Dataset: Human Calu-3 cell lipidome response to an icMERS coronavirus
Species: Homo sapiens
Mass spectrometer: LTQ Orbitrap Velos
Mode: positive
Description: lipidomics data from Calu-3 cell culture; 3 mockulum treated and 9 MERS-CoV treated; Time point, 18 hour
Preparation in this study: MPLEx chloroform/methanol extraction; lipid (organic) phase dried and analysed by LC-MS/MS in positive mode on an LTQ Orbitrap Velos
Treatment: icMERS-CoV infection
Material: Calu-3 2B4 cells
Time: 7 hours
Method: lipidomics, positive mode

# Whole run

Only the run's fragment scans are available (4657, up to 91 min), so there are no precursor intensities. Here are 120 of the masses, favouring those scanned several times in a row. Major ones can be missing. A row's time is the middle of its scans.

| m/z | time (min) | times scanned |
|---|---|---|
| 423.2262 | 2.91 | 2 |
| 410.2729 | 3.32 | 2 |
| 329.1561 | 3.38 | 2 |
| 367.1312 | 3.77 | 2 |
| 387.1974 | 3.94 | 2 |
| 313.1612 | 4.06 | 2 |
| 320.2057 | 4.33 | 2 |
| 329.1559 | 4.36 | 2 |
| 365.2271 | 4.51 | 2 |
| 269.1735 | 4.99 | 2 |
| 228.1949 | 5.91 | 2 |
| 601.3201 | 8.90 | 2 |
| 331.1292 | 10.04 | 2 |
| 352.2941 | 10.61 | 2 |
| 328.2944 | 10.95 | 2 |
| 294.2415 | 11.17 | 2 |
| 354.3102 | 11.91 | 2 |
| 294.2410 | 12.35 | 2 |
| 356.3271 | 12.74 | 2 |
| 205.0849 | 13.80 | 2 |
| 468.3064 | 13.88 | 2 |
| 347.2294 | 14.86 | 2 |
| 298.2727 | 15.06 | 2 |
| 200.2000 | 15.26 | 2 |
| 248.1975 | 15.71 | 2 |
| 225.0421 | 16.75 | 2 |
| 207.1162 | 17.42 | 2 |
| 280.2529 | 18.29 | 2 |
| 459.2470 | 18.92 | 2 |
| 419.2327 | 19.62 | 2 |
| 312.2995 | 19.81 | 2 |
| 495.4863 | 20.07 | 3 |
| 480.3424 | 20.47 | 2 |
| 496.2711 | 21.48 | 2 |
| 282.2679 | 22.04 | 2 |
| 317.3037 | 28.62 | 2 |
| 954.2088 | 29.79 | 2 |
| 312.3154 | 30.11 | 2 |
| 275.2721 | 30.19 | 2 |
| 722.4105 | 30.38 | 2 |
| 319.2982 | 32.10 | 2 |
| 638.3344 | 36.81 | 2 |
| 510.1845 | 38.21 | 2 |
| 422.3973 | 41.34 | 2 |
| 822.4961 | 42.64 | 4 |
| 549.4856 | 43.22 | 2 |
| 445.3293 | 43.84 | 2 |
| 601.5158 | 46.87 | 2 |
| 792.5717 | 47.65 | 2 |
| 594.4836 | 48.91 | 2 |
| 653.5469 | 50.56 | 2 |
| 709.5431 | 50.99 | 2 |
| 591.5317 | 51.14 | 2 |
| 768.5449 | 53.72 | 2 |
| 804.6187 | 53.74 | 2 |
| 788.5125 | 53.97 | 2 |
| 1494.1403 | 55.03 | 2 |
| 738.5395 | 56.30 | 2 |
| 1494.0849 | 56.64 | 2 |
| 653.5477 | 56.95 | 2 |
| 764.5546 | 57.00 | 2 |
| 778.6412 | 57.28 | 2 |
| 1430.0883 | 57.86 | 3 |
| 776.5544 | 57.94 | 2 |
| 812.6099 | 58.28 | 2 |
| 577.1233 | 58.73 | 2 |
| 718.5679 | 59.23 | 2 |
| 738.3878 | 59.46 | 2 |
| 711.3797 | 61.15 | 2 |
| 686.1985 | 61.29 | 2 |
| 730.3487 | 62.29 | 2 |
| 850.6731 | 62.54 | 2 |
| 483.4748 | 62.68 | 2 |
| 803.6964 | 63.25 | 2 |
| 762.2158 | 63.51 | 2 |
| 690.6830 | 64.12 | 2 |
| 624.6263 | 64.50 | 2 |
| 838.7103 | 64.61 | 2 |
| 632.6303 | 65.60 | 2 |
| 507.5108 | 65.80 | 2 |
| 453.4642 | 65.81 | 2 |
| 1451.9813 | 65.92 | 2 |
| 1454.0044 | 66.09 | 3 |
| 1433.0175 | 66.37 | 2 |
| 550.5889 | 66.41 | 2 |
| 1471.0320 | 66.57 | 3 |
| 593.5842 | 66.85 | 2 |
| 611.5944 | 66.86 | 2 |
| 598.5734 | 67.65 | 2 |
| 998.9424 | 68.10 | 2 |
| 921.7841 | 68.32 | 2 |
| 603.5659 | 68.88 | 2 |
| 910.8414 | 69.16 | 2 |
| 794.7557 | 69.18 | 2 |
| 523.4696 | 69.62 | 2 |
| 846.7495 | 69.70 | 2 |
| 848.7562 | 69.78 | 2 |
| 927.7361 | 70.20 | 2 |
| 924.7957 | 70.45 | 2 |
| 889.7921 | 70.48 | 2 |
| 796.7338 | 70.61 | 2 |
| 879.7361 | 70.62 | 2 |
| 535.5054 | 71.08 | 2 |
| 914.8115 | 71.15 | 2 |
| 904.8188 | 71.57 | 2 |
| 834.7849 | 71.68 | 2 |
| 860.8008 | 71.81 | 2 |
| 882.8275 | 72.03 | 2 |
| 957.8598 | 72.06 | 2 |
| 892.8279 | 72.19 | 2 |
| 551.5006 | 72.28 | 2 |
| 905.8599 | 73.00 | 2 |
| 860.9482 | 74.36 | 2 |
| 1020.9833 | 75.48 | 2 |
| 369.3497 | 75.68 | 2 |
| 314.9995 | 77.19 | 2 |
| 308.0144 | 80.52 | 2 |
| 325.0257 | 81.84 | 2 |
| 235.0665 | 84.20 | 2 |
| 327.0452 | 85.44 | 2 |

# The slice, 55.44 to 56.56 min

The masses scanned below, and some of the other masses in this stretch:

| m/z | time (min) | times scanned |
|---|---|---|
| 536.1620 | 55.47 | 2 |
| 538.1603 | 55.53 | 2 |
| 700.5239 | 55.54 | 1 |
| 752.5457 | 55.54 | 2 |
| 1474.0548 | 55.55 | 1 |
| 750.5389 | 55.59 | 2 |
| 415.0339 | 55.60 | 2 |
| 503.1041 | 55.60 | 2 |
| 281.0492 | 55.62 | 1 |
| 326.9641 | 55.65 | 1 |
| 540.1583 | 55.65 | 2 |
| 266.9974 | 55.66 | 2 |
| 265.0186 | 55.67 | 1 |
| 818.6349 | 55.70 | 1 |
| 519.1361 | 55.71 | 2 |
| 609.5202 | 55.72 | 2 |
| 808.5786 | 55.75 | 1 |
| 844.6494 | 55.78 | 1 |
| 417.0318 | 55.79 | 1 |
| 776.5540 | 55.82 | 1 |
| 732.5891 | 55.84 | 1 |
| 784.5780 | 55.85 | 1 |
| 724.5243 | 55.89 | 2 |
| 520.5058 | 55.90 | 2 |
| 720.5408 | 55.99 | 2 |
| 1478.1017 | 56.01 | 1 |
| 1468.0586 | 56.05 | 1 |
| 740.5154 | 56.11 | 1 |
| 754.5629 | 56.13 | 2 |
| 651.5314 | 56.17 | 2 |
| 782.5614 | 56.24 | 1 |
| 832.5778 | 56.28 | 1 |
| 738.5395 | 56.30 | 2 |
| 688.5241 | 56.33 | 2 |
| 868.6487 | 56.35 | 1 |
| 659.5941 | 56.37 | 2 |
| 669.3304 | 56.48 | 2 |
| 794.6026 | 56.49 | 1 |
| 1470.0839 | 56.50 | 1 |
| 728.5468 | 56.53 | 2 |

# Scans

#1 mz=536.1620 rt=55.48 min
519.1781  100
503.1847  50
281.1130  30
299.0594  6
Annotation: Reads as siloxane background ion. A better scan would help confirm this.

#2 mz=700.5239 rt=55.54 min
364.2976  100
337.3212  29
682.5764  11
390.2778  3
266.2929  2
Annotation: The ion is C39H75NO7P+. A better scan would help confirm this.
Assigned peaks: 364.2976 C19H43NO3P+

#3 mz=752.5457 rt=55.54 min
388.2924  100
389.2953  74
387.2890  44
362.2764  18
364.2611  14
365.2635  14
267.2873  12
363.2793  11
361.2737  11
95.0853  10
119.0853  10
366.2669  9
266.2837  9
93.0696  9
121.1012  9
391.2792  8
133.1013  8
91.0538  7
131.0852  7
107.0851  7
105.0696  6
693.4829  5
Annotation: Fragments with one fitting formula: 133.1013 C10H13+, 131.0852 C10H11+, 121.1012 C9H13+, 119.0853 C9H11+, 107.0851 C8H11+, 105.0696 C8H9+, 95.0853 C7H11+, 93.0696 C7H9+, 91.0538 C7H7+.

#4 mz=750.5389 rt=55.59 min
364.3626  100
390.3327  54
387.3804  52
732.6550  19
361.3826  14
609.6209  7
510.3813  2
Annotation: Tentative composition C43H77NO7P+. A better scan would help confirm this.

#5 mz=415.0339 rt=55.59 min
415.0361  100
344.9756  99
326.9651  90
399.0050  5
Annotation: Reads as inorganic or metal-containing ion.

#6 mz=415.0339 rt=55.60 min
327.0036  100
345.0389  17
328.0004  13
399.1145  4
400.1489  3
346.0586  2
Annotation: Reads as inorganic or metal-containing ion. A better scan would help confirm this.

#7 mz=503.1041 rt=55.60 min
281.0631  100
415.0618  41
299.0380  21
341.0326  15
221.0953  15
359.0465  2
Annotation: Reads as siloxane background ion. A better scan would help confirm this.

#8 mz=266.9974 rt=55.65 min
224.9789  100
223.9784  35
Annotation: Reads as inorganic or metal-containing ion. A better scan would help confirm this.

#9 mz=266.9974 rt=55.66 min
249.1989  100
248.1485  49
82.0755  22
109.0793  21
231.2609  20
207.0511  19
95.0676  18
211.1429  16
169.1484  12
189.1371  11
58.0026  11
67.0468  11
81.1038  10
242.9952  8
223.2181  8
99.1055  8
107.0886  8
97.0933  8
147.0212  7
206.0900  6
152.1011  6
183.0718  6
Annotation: Reads as inorganic or metal-containing ion. A better scan would help confirm this.

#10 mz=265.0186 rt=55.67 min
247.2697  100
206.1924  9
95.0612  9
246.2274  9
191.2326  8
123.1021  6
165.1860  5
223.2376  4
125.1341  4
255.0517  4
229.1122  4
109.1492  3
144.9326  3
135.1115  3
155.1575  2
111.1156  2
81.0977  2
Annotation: Reads as inorganic or metal-containing ion. A better scan would help confirm this.

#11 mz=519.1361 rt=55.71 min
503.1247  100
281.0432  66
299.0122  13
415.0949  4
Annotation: Reads as siloxane background ion. A better scan would help confirm this.

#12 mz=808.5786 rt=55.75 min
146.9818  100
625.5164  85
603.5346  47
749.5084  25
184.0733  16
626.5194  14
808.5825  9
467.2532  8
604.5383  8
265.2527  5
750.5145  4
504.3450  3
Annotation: The ion is C44H84NNaO8P+. Class: Glycerophospholipids.
Assigned peaks: 146.9818 C2H5NaO4P+; 265.2527 C18H33O+; 467.2532 C23H41NaO6P+; 603.5346 C39H71O4+; 749.5084 C41H75NaO8P+ loss of C3H9N; 808.5825 C44H84NNaO8P+ (precursor)

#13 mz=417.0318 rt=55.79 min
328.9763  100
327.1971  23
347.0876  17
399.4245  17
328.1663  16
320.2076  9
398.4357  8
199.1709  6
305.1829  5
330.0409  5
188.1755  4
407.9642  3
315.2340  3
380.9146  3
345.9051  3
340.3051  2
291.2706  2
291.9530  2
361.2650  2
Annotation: Reads as inorganic or metal-containing ion. A better scan would help confirm this.

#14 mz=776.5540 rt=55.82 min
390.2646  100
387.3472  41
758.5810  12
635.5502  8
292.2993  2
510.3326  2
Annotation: Tentative composition C45H79NO7P+. A better scan would help confirm this.
Assigned peaks: 387.3472 C23H47O4+; 390.2646 C23H36NO4+; 635.5502 C40H76O3P+ loss of C5H3NO4

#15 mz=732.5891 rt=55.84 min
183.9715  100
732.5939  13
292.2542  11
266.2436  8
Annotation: Tentative composition C41H83NO7P+. A better scan would help confirm this. Much of the strong signal is not assigned to this ion.

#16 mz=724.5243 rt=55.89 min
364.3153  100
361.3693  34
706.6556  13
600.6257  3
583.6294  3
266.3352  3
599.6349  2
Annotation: Tentative composition C41H75NO7P+. A better scan would help confirm this.

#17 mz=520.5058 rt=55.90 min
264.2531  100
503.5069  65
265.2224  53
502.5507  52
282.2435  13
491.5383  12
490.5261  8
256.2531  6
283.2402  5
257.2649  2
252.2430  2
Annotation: The ion is C34H66NO2+. A better scan would help confirm this. Much of the strong signal is not assigned to this ion.

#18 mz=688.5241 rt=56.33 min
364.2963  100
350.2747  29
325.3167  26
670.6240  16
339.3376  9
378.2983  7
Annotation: C38H75NO7P+; most likely C38H74NO7P as [M+H]+. No structure assigned. A better scan would help confirm this.
Assigned peaks: 364.2963 C19H43NO3P+

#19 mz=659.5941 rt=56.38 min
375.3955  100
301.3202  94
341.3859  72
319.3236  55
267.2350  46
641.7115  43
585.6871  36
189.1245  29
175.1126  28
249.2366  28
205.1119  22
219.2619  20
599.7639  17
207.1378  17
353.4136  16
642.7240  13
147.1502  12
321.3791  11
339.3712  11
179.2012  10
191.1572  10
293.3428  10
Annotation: The ion is C43H79O4+. A better scan would help confirm this.

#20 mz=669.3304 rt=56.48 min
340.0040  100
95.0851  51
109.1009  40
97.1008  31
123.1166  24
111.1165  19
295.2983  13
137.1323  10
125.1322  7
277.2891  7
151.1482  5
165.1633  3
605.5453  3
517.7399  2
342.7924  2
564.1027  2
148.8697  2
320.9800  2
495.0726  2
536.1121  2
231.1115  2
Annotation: Fragments with one fitting formula: 151.1482 C11H19+, 137.1323 C10H17+, 125.1322 C9H17+, 123.1166 C9H15+, 111.1165 C8H15+, 109.1009 C8H13+, 97.1008 C7H13+, 95.0851 C7H11+.

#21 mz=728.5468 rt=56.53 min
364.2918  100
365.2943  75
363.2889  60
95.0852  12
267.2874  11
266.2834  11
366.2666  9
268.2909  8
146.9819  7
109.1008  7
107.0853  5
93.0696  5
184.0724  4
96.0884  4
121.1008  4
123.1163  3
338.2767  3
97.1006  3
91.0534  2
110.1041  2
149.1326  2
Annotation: Fragments with one fitting formula: 109.1008 C8H13+, 107.0853 C8H11+, 95.0852 C7H11+.

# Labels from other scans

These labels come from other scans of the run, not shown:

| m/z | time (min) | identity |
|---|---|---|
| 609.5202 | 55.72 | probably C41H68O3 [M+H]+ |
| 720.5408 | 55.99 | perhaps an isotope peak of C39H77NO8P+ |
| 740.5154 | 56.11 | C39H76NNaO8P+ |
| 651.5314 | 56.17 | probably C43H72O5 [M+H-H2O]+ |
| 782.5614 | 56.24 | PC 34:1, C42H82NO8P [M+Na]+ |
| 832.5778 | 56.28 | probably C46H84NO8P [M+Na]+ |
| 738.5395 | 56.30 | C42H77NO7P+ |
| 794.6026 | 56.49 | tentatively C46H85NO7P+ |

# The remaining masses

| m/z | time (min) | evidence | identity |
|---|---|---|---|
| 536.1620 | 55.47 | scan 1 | probably a siloxane background ion |
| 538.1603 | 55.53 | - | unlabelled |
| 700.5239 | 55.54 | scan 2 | probably C39H75NO7P+ |
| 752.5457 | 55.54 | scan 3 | unlabelled |
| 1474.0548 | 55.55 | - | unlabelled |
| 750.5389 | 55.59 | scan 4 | tentatively C43H77NO7P+ |
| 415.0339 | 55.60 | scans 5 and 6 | probably an inorganic or metal-containing ion |
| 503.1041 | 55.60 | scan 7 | probably a siloxane background ion |
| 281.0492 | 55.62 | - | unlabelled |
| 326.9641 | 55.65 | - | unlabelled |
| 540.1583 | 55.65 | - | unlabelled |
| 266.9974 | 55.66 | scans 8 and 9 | probably an inorganic or metal-containing ion |
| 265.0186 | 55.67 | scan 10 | probably an inorganic or metal-containing ion |
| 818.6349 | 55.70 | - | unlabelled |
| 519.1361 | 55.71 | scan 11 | probably a siloxane background ion |
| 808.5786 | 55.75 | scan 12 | C44H84NNaO8P+ |
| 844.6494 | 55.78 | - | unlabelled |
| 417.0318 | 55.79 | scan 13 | probably an inorganic or metal-containing ion |
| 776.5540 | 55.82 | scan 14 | tentatively C45H79NO7P+ |
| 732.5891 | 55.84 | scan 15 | tentatively C41H83NO7P+ (the spectrum may be mixed) |
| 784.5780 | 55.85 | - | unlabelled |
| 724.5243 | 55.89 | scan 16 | tentatively C41H75NO7P+ |
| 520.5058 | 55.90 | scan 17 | probably C34H66NO2+ (the spectrum may be mixed) |
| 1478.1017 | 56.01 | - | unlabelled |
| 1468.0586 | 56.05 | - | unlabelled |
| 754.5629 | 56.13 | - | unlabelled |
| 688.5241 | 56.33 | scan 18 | probably C38H74NO7P [M+H]+ |
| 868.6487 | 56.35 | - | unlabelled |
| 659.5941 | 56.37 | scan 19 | probably C43H79O4+ |
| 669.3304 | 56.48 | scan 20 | unlabelled |
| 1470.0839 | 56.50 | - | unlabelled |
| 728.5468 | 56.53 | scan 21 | unlabelled |